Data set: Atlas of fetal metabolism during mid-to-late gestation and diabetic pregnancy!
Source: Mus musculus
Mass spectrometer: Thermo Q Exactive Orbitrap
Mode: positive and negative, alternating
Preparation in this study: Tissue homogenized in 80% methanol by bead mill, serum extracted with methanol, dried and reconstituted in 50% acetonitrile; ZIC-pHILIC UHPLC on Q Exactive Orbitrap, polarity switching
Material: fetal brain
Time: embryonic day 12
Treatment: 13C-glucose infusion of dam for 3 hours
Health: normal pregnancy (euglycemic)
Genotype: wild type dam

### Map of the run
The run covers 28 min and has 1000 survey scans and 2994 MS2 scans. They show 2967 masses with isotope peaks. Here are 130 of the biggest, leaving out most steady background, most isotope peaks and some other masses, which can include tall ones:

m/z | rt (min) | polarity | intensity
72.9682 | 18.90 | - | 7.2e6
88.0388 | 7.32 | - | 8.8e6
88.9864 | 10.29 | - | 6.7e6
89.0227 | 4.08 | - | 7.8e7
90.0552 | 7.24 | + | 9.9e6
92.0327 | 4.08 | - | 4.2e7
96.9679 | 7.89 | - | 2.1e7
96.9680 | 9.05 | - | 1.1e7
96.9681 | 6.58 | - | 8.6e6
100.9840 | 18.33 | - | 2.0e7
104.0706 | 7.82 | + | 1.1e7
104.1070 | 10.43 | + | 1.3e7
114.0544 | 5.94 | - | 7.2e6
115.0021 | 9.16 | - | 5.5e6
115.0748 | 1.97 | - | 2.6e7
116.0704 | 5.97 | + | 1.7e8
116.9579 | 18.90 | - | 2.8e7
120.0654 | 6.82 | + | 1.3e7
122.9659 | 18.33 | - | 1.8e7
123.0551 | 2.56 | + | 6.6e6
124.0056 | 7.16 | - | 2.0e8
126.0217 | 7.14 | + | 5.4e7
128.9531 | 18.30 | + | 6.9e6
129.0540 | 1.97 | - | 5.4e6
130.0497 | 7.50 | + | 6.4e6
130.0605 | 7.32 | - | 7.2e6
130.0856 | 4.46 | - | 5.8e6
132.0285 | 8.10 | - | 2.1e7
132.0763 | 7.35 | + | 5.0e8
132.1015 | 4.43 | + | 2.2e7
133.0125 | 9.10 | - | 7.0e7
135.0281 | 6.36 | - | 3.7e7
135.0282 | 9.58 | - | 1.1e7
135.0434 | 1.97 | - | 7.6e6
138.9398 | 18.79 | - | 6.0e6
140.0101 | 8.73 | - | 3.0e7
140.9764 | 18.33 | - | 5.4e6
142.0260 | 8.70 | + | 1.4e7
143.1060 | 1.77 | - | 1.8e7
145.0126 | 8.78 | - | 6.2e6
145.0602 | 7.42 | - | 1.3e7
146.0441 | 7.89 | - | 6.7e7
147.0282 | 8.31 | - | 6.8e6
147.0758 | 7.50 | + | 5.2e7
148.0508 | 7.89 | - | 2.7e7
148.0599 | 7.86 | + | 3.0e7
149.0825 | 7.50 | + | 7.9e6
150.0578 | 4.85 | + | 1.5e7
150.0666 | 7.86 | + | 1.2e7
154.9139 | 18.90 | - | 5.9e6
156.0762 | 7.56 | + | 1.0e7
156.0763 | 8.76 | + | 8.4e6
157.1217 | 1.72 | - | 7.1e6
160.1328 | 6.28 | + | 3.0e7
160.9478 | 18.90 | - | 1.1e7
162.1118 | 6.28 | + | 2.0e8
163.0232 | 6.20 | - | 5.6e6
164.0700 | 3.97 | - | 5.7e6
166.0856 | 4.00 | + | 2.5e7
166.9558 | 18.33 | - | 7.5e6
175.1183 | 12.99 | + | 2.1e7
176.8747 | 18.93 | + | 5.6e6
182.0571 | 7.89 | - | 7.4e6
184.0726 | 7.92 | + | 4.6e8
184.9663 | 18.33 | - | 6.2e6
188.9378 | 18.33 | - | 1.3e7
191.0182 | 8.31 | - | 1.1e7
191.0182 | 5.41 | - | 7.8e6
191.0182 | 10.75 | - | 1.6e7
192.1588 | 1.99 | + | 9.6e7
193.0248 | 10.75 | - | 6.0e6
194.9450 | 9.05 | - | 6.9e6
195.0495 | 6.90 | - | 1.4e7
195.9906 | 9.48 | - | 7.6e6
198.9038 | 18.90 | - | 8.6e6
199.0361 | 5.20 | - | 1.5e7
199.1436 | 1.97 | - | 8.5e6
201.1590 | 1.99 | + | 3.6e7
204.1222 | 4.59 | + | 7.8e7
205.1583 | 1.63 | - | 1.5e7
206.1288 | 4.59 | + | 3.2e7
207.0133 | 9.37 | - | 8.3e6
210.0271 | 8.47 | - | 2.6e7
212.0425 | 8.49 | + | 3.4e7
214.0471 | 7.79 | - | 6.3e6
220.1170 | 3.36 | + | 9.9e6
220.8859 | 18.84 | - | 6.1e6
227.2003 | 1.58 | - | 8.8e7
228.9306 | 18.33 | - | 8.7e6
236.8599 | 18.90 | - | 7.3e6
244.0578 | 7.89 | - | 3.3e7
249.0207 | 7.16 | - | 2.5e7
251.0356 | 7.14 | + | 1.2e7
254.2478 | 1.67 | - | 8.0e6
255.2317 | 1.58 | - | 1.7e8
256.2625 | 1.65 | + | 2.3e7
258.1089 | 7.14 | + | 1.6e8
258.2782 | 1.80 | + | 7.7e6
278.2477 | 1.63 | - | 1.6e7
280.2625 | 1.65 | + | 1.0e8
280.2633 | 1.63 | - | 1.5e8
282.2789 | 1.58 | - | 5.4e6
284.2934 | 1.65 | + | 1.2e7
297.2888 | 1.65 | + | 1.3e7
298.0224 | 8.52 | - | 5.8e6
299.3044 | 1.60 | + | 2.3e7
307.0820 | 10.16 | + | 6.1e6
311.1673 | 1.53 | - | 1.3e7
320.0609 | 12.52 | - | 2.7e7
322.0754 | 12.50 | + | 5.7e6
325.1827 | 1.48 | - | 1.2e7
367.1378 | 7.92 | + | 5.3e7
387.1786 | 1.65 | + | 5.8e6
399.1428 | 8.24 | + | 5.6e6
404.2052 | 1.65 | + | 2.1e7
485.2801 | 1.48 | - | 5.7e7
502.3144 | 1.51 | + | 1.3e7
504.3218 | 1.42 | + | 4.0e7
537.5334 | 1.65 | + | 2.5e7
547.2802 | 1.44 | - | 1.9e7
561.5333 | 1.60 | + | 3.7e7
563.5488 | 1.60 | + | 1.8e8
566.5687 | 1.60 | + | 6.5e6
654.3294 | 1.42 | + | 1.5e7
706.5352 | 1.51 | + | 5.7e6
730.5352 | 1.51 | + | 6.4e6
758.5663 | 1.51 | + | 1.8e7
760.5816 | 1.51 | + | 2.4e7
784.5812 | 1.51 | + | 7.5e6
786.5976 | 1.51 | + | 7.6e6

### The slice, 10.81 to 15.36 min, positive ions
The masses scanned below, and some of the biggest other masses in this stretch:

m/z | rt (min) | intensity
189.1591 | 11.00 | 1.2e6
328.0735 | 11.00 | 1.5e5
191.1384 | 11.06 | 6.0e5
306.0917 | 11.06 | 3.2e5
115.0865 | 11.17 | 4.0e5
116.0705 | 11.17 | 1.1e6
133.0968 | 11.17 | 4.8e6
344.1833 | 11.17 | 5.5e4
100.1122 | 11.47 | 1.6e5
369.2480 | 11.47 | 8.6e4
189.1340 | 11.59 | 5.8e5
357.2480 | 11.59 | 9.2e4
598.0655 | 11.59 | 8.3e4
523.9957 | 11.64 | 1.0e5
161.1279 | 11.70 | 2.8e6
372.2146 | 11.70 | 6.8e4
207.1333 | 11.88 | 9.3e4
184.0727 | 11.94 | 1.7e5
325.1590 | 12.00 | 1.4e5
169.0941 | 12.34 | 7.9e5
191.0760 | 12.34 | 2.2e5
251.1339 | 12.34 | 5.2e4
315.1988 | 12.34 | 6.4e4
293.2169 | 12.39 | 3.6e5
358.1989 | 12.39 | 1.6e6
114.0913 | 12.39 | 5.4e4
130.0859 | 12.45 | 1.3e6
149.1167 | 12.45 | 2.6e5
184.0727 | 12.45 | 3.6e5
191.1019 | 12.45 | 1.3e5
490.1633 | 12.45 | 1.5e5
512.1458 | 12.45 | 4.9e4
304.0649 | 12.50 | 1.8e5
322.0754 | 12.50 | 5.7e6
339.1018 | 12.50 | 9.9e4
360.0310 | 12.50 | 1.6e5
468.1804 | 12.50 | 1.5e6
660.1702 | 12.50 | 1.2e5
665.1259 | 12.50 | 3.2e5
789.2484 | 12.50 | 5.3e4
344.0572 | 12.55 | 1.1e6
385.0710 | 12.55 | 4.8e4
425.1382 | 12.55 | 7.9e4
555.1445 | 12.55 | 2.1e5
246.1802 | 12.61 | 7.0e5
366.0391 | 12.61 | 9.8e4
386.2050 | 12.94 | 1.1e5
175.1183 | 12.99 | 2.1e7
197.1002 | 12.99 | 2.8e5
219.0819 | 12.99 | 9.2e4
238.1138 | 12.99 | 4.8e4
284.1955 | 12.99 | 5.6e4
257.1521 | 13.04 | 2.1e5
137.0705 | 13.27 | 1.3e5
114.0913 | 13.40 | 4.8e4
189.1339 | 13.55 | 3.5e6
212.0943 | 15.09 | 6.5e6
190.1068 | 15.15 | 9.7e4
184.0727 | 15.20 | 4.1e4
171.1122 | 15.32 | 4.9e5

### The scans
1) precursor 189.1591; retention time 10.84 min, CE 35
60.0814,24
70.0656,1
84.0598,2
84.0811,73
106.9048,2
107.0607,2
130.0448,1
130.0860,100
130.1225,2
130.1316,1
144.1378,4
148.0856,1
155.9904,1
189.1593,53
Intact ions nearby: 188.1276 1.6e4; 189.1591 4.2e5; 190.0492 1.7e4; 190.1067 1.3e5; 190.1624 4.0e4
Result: The ion is C9H21N2O2+. Estimated probability 1.00. Likely class: Carboxylic acids and derivatives.
Assigned peaks: 60.0814: C3H10N+ (loss of C6H11NO2) | 84.0811: C5H10N+ (loss of C4H11NO2) | 130.0860: C6H12NO2+ (loss of C3H9N) | 189.1593: C9H21N2O2+ precursor

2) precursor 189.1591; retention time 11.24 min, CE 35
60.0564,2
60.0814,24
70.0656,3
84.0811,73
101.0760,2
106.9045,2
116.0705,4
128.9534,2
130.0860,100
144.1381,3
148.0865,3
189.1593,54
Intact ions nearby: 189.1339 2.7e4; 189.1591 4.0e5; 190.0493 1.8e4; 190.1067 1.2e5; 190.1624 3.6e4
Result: The ion is C9H21N2O2+. Estimated probability 1.00. Likely class: Carboxylic acids and derivatives.
Assigned peaks: 60.0814: C3H10N+ (loss of C6H11NO2) | 84.0811: C5H10N+ (loss of C4H11NO2) | 130.0860: C6H12NO2+ (loss of C3H9N) | 189.1593: C9H21N2O2+ precursor

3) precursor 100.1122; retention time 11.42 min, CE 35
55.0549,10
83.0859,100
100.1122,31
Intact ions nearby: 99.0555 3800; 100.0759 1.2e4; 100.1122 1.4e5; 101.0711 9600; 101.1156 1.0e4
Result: The ion is C6H14N+. Estimated probability 1.00. Likely class: Organonitrogen compounds.
Assigned peaks: 55.0549: C4H7+ (loss of C2H7N) | 83.0859: C6H11+ (loss of NH3) | 100.1122: C6H14N+ precursor

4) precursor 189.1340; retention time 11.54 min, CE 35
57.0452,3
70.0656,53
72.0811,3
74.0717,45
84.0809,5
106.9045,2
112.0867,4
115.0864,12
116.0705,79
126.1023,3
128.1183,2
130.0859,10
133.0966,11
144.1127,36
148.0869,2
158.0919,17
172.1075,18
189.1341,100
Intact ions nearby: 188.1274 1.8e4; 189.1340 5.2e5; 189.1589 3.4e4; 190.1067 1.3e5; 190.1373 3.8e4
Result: [M+H]+, C7H16N4O2, N=C(NC)NCCCC(N)C(=O)O, Targinine [level 2]. Class: Carboxylic acids and derivatives.
Assigned peaks: 57.0452: C2H5N2+ (loss of C5H12N2O2) | 70.0656: C4H8N+ (loss of C3H9N3O2) | 72.0811: C4H10N+ (loss of C3H7N3O2) | 112.0867: C5H10N3+ (loss of C2H7NO2) | 115.0864: C5H11N2O+ (loss of C2H6N2O) | 116.0705: C5H10NO2+ (*CCCC(N)C(=O)O) | 126.1023: C6H12N3+ (loss of CH5NO2) | 128.1183: C6H14N3+ (loss of CH3NO2) | 133.0966: C5H13N2O2+ (*NCCCC(N)C(=O)O) | 144.1127: C6H14N3O+ (loss of CH3NO) | 158.0919: C6H12N3O2+ (loss of CH5N) | 172.1075: C7H14N3O2+ (loss of NH3) | 189.1341: C7H17N4O2+ precursor

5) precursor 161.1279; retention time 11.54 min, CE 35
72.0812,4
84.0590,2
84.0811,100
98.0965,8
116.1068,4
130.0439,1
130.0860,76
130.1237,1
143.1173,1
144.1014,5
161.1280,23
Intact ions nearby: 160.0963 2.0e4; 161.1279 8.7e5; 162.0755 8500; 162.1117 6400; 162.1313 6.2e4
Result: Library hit: N-Methyllysine; C7H16N2O2; [M+H]+; N(C)CCCCC(N)C(=O)O. Compound class: Carboxylic acids and derivatives.
Assigned peaks: 84.0811: C5H10N+ (loss of C2H7NO2) | 98.0965: C6H12N+ (loss of CH5NO2) | 116.1068: C6H14NO+ (loss of CH3NO) | 130.0860: C6H12NO2+ (loss of CH5N) | 143.1173: C7H15N2O+ (loss of H2O) | 144.1014: C7H14NO2+ (loss of NH3) | 161.1280: C7H17N2O2+ precursor

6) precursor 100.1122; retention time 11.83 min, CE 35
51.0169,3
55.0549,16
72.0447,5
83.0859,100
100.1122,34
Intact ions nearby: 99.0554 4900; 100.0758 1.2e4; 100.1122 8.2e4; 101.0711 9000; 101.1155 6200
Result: The ion is C6H14N+. Estimated probability 1.00.
Assigned peaks: 55.0549: C4H7+ (loss of C2H7N) | 83.0859: C6H11+ (loss of NH3) | 100.1122: C6H14N+ precursor

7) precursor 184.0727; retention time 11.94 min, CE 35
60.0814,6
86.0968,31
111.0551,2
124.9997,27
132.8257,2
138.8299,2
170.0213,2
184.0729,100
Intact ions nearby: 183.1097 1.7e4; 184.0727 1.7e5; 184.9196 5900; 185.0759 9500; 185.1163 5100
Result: C5H15NO4P, seen as [M]+; assigned to Phosphocholine, C[N+](C)(C)CCOP(=O)([O-])O. Estimated probability 0.95.
Assigned peaks: 60.0814: C3H10N+ protonated trimethylamine | 86.0968: C5H12N+ (loss of H3PO4) | 124.9997: C2H6O4P+ (loss of C3H9N) | 184.0729: C5H15NO4P+ precursor
Possible structures for C5H14NO4P [M]+ (probability): Phosphocholine, C[N+](C)(C)CCOP(=O)([O-])O: 95% | none of these: 5%

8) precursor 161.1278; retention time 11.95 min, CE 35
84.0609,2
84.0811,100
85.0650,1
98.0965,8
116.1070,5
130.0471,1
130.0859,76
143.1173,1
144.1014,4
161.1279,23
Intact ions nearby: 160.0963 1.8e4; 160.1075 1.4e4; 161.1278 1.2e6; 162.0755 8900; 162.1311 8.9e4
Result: [M+H]+ of N-Methyllysine (C7H16N2O2); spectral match. CNCCCCC(N)C(=O)O. Class: Carboxylic acids and derivatives.
Assigned peaks: 84.0811: C5H10N+ (loss of C2H7NO2) | 85.0650: C5H9O+ (loss of C2H8N2O) | 98.0965: C6H12N+ (loss of CH5NO2) | 116.1070: C6H14NO+ (loss of CH3NO) | 130.0859: C6H12NO2+ (loss of CH5N) | 143.1173: C7H15N2O+ (loss of H2O) | 144.1014: C7H14NO2+ (loss of NH3) | 161.1279: C7H17N2O2+ precursor

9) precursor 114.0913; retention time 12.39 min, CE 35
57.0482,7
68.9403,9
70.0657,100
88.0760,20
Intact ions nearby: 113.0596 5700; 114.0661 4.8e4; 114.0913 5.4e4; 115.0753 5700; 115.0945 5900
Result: The ion is C6H12NO+. Estimated probability 0.94.
Assigned peaks: 70.0657: C4H8N+ (loss of C2H4O) | 88.0760: C4H10NO+ (loss of C2H2)
Possible structures for C6H11NO [M+H]+ (probability): 2,4,5-trimethyl-2,5-dihydro-1,3-oxazole, CC1=NC(C)OC1C: 26% | none of these: 74%

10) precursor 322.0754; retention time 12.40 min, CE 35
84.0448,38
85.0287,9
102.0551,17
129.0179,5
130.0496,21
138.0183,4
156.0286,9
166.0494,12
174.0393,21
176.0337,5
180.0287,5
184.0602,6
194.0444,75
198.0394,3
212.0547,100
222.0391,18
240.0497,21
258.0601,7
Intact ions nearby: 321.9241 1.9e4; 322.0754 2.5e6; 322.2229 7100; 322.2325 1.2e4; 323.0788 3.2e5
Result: C11H16NO10+; most likely C11H15NO10 as [M+H]+. No structure assigned. Estimated probability 1.00. Likely class: Carboxylic acids and derivatives.
Assigned peaks: 84.0448: C4H6NO+ | 85.0287: C4H5O2+ | 102.0551: C4H8NO2+ | 129.0179: C5H5O4+ (loss of C6H11NO6) | 130.0496: C5H8NO3+ (loss of C6H8O7) | 156.0286: C6H6NO4+ (loss of C5H10O6) | 166.0494: C8H8NO3+ (loss of C3H8O7) | 174.0393: C6H8NO5+ (loss of C5H8O5) | 176.0337: C9H6NO3+ | 180.0287: C8H6NO4+ | 184.0602: C8H10NO4+ (loss of C3H6O6) | 194.0444: C9H8NO4+ | 212.0547: C9H10NO5+ (loss of C2H6O5) | 222.0391: C10H8NO5+ | 240.0497: C10H10NO6+ | 258.0601: C10H12NO7+ (loss of CH2O2 + H2O)

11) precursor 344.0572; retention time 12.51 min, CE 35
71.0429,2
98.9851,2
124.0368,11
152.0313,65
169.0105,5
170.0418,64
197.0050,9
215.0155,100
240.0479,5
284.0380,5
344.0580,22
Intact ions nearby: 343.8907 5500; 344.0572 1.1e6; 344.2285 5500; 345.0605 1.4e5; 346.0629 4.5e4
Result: Comes out with scan 10, and the two masses fit one molecule, C11H15NO10, as [M+H]+ there and [M+Na]+ here. So this ion is probably C11H15NNaO10+.
Assigned peaks: 124.0368: C4H7NNaO2+ | 152.0313: C5H7NNaO3+ (loss of C6H8O7) | 169.0105: C5H6NaO5+ (loss of C6H9NO5) | 170.0418: C5H9NNaO4+ (loss of C6H6O6) | 197.0050: C6H6NaO6+ (loss of C5H9NO4) | 215.0155: C6H8NaO7+ (loss of C5H7NO3) | 240.0479: C8H11NNaO6+ (loss of C3H4O4) | 284.0380: C9H11NNaO8+ (loss of C2H4O2) | 344.0580: C11H15NNaO10+ precursor
Possible structures for C11H15NO10 [M+Na]+ (probability): O=C(O)CCC(NC(=O)CC(O)(CC(=O)O)C(=O)O)C(=O)O: 16% | O=C(O)CCC(NC(=O)C(O)(CC(=O)O)CC(=O)O)C(=O)O: 5% | NC(CCC(=O)OC(CC(=O)O)(CC(=O)O)C(=O)O)C(=O)O: 5% | NC(CCC(=O)O)C(=O)OC(CC(=O)O)(CC(=O)O)C(=O)O: 4% | none of these: 70%

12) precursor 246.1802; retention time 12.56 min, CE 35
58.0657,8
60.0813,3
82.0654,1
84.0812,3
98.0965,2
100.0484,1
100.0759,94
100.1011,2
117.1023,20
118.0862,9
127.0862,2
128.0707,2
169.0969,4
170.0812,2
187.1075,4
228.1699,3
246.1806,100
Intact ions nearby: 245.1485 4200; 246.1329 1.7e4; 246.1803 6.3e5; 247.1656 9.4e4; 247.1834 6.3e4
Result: C11H24N3O3+; most likely C11H24N3O3 as [M]+. No structure assigned. Estimated probability 0.71. Likely class: Carboxylic acids and derivatives.
Assigned peaks: 58.0657: C3H8N+ (loss of C8H16N2O3) | 100.0759: C5H10NO+ (loss of C6H14N2O2) | 117.1023: C5H13N2O+ (loss of C6H11NO2) | 118.0862: C5H12NO2+ (loss of C6H12N2O) | 169.0969: C8H13N2O2+ | 246.1806: C11H24N3O3+ precursor
Possible structures for C11H24N3O3 [M]+ (probability): C[N+](C)(C)CC(=O)NCCCCC(N)C(=O)O: 22% | C[N+](C)(C)CC(=O)NC(CCCCN)C(=O)O (in silico): 12% | none of these: 66%

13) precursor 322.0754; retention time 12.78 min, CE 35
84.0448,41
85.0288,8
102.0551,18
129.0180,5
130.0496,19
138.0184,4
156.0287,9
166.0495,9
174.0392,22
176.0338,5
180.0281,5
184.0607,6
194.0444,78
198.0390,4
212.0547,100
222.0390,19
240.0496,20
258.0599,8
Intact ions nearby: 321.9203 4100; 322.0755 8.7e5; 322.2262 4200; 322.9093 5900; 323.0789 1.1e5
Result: C11H16NO10+; most likely C11H15NO10 as [M+H]+. No structure assigned. Estimated probability 1.00. Likely class: Carboxylic acids and derivatives.
Assigned peaks: 84.0448: C4H6NO+ | 85.0288: C4H5O2+ | 102.0551: C4H8NO2+ | 129.0180: C5H5O4+ (loss of C6H11NO6) | 130.0496: C5H8NO3+ (loss of C6H8O7) | 156.0287: C6H6NO4+ (loss of C5H10O6) | 166.0495: C8H8NO3+ (loss of C3H8O7) | 174.0392: C6H8NO5+ (loss of C5H8O5) | 176.0338: C9H6NO3+ | 180.0281: C8H6NO4+ | 184.0607: C8H10NO4+ (loss of C3H6O6) | 194.0444: C9H8NO4+ | 198.0390: C8H8NO5+ (loss of C3H8O5) | 212.0547: C9H10NO5+ (loss of C2H6O5) | 222.0390: C10H8NO5+ | 240.0496: C10H10NO6+ | 258.0599: C10H12NO7+ (loss of CH2O2 + H2O)

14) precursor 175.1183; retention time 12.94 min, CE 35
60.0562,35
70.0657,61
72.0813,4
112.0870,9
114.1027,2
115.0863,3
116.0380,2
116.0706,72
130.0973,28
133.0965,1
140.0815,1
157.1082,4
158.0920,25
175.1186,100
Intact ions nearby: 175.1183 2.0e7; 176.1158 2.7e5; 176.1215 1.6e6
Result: [M+H]+, C6H14N4O2, C(CCNC(=N)N)C(N)C(=O)O, Arginine [level 2]. Belongs to Carboxylic acids and derivatives.
Assigned peaks: 70.0657: C4H8N+ (loss of C2H7N3O2) | 72.0813: C4H10N+ (loss of C2H5N3O2) | 112.0870: C5H10N3+ (loss of CH5NO2) | 114.1027: C5H12N3+ (loss of CH3NO2) | 115.0863: C5H11N2O+ (loss of CH4N2O) | 116.0706: C5H10NO2+ (*CCCC(N)C(=O)O) | 130.0973: C5H12N3O+ (loss of CH3NO) | 157.1082: C6H13N4O+ (loss of H2O) | 158.0920: C6H12N3O2+ (loss of NH3) | 175.1186: C6H15N4O2+ precursor

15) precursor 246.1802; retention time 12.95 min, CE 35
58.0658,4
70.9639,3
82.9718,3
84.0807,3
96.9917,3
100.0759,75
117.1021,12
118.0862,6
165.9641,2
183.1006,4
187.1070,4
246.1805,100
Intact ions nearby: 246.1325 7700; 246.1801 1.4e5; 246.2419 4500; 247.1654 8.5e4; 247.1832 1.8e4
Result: The ion is C11H24N3O3+. Estimated probability 1.00. Likely class: Carboxylic acids and derivatives.
Assigned peaks: 58.0658: C3H8N+ (loss of C8H16N2O3) | 100.0759: C5H10NO+ (loss of C6H14N2O2) | 117.1021: C5H13N2O+ (loss of C6H11NO2) | 118.0862: C5H12NO2+ (loss of C6H12N2O) | 187.1070: C8H15N2O3+ (loss of C3H9N) | 246.1805: C11H24N3O3+ precursor
Possible structures for C11H24N3O3 [M]+ (probability): C[N+](C)(C)CC(=O)NCCCCC(N)C(=O)O: 22% | C[N+](C)(C)CC(=O)NC(CCCCN)C(=O)O (in silico): 12% | none of these: 66%

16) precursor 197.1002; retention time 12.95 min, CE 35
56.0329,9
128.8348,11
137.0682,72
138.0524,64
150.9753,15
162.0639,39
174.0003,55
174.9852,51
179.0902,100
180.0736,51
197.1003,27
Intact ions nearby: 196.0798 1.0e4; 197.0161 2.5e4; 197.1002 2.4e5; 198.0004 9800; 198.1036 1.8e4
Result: Comes out with scan 14, and the two masses fit one molecule, C6H14N4O2, as [M+H]+ there and [M+Na]+ here. Formula C6H14N4O2, ion [M+Na]+. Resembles Arginine (N=C(N)NCCCC(N)C(=O)O) but not peak for peak; possibly an isomer. (Organic acids and derivatives / Carboxylic acids and derivatives).
Assigned peaks: 137.0682: C5H10N2NaO+ (loss of CH4N2O) | 138.0524: C5H9NNaO2+ (loss of CH5N3) | 179.0902: C6H12N4NaO+ (loss of H2O) | 180.0736: C6H11N3NaO2+ (loss of NH3) | 197.1003: C6H14N4NaO2+ precursor

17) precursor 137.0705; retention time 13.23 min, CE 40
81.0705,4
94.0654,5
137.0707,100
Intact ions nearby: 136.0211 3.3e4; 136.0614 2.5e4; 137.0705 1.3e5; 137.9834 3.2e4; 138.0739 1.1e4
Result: The ion is C7H9N2O+. Estimated probability 0.99.
Assigned peaks: 81.0705: C6H9+ (loss of CN2O) | 94.0654: C6H8N+ (loss of HNCO) | 137.0707: C7H9N2O+ precursor

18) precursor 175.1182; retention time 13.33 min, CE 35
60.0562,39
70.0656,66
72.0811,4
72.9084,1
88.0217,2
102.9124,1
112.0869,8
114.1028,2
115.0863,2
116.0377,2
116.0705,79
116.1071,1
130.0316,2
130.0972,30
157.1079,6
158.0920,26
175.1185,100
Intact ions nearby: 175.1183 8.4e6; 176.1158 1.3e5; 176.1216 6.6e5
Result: Level 2: Arginine | C6H14N4O2 | [M+H]+ | C(CCC(N)C(=O)O)NC(=N)N. Compound class: Carboxylic acids and derivatives.
Assigned peaks: 70.0656: C4H8N+ (loss of C2H7N3O2) | 72.0811: C4H10N+ (loss of C2H5N3O2) | 112.0869: C5H10N3+ (loss of CH5NO2) | 114.1028: C5H12N3+ (loss of CH3NO2) | 115.0863: C5H11N2O+ (loss of CH4N2O) | 116.0705: C5H10NO2+ (*CCCC(N)C(=O)O) | 130.0972: C5H12N3O+ (loss of CH3NO) | 157.1079: C6H13N4O+ (loss of H2O) | 158.0920: C6H12N3O2+ (loss of NH3) | 175.1185: C6H15N4O2+ precursor

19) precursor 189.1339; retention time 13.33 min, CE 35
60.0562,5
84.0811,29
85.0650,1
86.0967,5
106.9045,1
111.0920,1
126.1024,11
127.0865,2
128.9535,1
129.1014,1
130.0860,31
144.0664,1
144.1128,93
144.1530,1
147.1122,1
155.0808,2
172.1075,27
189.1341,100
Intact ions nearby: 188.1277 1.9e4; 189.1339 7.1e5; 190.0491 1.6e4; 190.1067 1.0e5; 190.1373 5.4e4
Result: Putatively Homoarginine (C7H16N4O2, [M+H]+): N(CCCCC(N)C(=O)O)=C(N)N. Compound class: Carboxylic acids and derivatives.
Assigned peaks: 84.0811: C5H10N+ (loss of C2H7N3O2) | 85.0650: C5H9O+ (loss of C2H8N4O) | 86.0967: C5H12N+ (loss of C2H5N3O2) | 111.0920: C6H11N2+ (loss of CH6N2O2) | 126.1024: C6H12N3+ (loss of CH5NO2) | 127.0865: C6H11N2O+ (loss of CH6N2O) | 129.1014: C6H13N2O+ (loss of CH4N2O) | 130.0860: C6H12NO2+ (*CCCCC(N)C(=O)O) | 144.1128: C6H14N3O+ (loss of CH3NO) | 147.1122: C6H15N2O2+ (loss of CH2N2) | 172.1075: C7H14N3O2+ (loss of NH3) | 189.1341: C7H17N4O2+ precursor

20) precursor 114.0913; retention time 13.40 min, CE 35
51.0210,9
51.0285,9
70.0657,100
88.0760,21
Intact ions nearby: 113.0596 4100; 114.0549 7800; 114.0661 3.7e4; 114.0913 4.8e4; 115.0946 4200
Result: The ion is C6H12NO+. Estimated probability 0.93.
Assigned peaks: 70.0657: C4H8N+ (loss of C2H4O) | 88.0760: C4H10NO+ (loss of C2H2)
Possible structures for C6H11NO [M+H]+ (probability): 2,4,5-trimethyl-2,5-dihydro-1,3-oxazole, CC1=NC(C)OC1C: 26% | none of these: 74%

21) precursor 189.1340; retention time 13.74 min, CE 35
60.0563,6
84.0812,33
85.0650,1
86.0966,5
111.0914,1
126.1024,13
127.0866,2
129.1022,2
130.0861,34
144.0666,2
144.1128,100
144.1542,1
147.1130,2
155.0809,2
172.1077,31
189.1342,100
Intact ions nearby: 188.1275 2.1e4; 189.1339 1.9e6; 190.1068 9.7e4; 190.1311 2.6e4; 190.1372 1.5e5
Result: [M+H]+, C7H16N4O2, NC(N)=NCCCCC(N)C(=O)O, Homoarginine [level 2]. Belongs to Organic acids and derivatives > Carboxylic acids and derivatives.
Assigned peaks: 84.0812: C5H10N+ (loss of C2H7N3O2) | 85.0650: C5H9O+ (loss of C2H8N4O) | 86.0966: C5H12N+ (loss of C2H5N3O2) | 111.0914: C6H11N2+ (loss of CH6N2O2) | 126.1024: C6H12N3+ (loss of CH5NO2) | 127.0866: C6H11N2O+ (loss of CH6N2O) | 129.1022: C6H13N2O+ (loss of CH4N2O) | 130.0861: C6H12NO2+ (*CCCCC(N)C(=O)O) | 144.1128: C6H14N3O+ (loss of CH3NO) | 147.1130: C6H15N2O2+ (loss of CH2N2) | 172.1077: C7H14N3O2+ (loss of NH3) | 189.1342: C7H17N4O2+ precursor

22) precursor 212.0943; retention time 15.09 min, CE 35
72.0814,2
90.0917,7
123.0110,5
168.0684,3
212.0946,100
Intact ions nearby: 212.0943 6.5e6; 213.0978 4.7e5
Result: The ion is C7H18NO4S+. Estimated probability 1.00. Likely class: Organic sulfonic acids and derivatives.
Assigned peaks: 72.0814: C4H10N+ (loss of C3H8O4S) | 90.0917: C4H12NO+ (loss of C3H6O3S) | 123.0110: C3H7O3S+ (loss of C4H11NO) | 168.0684: C5H14NO3S+ (loss of C2H4O) | 212.0946: C7H18NO4S+ precursor

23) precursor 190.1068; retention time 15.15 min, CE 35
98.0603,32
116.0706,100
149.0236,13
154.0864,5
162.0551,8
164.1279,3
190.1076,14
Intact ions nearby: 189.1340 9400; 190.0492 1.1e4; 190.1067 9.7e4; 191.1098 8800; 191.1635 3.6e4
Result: The ion is C8H16NO4+. Estimated probability 1.00. Likely class: Carboxylic acids and derivatives.
Assigned peaks: 98.0603: C5H8NO+ (loss of C3H8O3) | 116.0706: C5H10NO2+ (loss of C3H6O2) | 154.0864: C8H12NO2+ (loss of 2 H2O) | 190.1076: C8H16NO4+ precursor

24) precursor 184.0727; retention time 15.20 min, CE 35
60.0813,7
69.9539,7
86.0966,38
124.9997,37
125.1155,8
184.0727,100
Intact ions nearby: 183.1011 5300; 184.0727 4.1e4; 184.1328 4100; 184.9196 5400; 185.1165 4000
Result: The ion is C5H15NO4P+. Estimated probability 1.00.
Assigned peaks: 60.0813: C3H10N+ (loss of C2H5O4P) | 86.0966: C5H12N+ (loss of H3PO4) | 124.9997: C2H6O4P+ (loss of C3H9N) | 184.0727: C5H15NO4P+ precursor

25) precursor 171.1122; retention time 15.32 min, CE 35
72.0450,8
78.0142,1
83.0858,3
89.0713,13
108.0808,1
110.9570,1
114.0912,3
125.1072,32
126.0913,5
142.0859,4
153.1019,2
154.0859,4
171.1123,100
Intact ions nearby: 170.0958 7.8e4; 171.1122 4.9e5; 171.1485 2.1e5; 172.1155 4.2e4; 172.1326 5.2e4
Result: The ion is C8H15N2O2+. Estimated probability 0.99.
Assigned peaks: 72.0450: C3H6NO+ (loss of C5H9NO) | 83.0858: C6H11+ (loss of C2H4N2O2) | 89.0713: C3H9N2O+ (loss of C5H6O) | 108.0808: C7H10N+ (loss of CH5NO2) | 114.0912: C6H12NO+ (loss of C2H3NO) | 125.1072: C7H13N2+ (loss of CH2O2) | 126.0913: C7H12NO+ (loss of CH3NO) | 142.0859: C7H12NO2+ (loss of CH3N) | 153.1019: C8H13N2O+ (loss of H2O) | 154.0859: C8H12NO2+ (loss of NH3) | 171.1123: C8H15N2O2+ precursor
Possible structures for C8H14N2O2 [M+H]+ (probability): 1,5-diazecane-2,6-dione, O=C1CCCCNC(=O)CCN1: 10% | none of these: 90%

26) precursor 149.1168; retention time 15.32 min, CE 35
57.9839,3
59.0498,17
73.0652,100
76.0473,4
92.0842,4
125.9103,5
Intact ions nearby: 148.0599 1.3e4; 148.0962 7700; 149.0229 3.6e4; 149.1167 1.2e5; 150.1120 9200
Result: The ion is C7H17O3+. Estimated probability 0.98. Likely class: Organooxygen compounds.
Assigned peaks: 59.0498: C3H7O+ (loss of C4H10O2) | 73.0652: C4H9O+ (loss of C3H8O2)

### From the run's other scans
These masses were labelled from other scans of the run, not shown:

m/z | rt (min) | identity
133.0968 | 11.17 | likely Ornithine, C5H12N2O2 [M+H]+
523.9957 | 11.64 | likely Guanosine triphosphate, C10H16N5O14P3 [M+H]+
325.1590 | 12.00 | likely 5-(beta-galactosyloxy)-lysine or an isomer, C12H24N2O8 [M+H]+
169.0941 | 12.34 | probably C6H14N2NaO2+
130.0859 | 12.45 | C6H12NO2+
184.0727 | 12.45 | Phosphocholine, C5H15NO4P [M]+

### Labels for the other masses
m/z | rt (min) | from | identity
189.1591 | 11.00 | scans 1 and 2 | C9H21N2O2+
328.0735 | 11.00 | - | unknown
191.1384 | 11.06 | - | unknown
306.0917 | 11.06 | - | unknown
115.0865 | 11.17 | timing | probably [M+H-H2O]+ of the molecule that gives 133.0968 (likely Ornithine)
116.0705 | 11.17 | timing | probably [M+H-NH3]+ of the molecule that gives 133.0968 (likely Ornithine)
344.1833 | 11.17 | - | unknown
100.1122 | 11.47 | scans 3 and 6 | C6H14N+
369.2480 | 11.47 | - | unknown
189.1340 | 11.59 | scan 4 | putatively Targinine, C7H16N4O2 [M+H]+
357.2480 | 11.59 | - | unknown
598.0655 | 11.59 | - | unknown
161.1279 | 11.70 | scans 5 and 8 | putatively N-Methyllysine, C7H16N2O2 [M+H]+
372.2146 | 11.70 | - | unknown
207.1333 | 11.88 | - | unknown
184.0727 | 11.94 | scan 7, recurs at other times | Phosphocholine, C5H15NO4P [M]+ (perhaps background, or a peak's tail)
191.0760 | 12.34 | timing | probably [M+2Na-H]+ of the molecule that gives 169.0941 (C6H14N2O2)
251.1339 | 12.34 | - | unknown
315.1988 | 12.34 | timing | probably [2M+Na]+ of the molecule that gives 169.0941 (C6H14N2O2)
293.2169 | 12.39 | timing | probably [2M+H]+ of the molecule that gives 169.0941 (C6H14N2O2)
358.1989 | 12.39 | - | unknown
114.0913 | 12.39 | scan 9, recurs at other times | C6H12NO+ (perhaps background, or a peak's tail)
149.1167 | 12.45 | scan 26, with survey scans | probably an isotope peak of 147.1122, and not the ion that its scan alone suggests
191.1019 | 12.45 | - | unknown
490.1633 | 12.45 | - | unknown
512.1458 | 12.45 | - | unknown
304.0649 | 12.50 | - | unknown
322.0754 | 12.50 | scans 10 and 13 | probably C11H15NO10 [M+H]+
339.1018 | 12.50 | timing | probably [M+NH4]+ of the molecule that gives 322.0754 (C11H15NO10)
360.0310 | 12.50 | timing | probably [M+K]+ of the molecule that gives 322.0754 (C11H15NO10)
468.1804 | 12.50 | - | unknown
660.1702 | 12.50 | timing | probably [2M+NH4]+ of the molecule that gives 322.0754 (C11H15NO10)
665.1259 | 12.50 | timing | probably [2M+Na]+ of the molecule that gives 322.0754 (C11H15NO10)
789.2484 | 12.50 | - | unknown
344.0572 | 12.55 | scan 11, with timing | probably [M+Na]+ of the molecule that gives 322.0754 (C11H15NO10)
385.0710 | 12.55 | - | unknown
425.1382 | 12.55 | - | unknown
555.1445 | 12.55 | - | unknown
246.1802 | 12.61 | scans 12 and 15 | probably C11H24N3O3 [M]+
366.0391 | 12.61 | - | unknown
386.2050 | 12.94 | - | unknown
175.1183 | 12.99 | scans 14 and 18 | putatively Arginine, C6H14N4O2 [M+H]+
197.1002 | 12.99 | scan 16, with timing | probably [M+Na]+ of the molecule that gives 175.1183 (putatively Arginine)
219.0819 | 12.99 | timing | probably [M+2Na-H]+ of the molecule that gives 175.1183 (putatively Arginine)
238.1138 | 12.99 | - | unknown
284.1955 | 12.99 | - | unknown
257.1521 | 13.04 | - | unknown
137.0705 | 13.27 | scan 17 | C7H9N2O+
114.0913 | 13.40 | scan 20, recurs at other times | C6H12NO+ (perhaps background, or a peak's tail)
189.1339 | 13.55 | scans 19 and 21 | putatively Homoarginine, C7H16N4O2 [M+H]+
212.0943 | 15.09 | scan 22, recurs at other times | C7H18NO4S+ (perhaps background, or a peak's tail)
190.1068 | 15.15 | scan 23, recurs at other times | C8H16NO4+ (perhaps background, or a peak's tail)
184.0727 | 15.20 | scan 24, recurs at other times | C5H15NO4P+ (perhaps background, or a peak's tail)
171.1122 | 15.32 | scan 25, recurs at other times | C8H15N2O2+ (perhaps background, or a peak's tail)

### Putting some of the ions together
- At 11.17 min, 3 masses probably come from one molecule, likely Ornithine (C5H12N2O2): 133.0968 [M+H]+, 115.0865 [M+H-H2O]+ and 116.0705 [M+H-NH3]+.
- At 12.34 min, 4 masses probably come from one molecule, C6H14N2O2: 169.0941 [M+Na]+, 191.0760 [M+2Na-H]+, 293.2169 [2M+H]+ and 315.1988 [2M+Na]+.
- At 12.50 min, 6 masses probably come from one molecule, C11H15NO10: 322.0754 [M+H]+, 344.0572 [M+Na]+, 339.1018 [M+NH4]+, 360.0310 [M+K]+, 665.1259 [2M+Na]+ and 660.1702 [2M+NH4]+.
- At 12.99 min, 3 masses probably come from one molecule, putatively Arginine (C6H14N4O2): 175.1183 [M+H]+, 197.1002 [M+Na]+ and 219.0819 [M+2Na-H]+.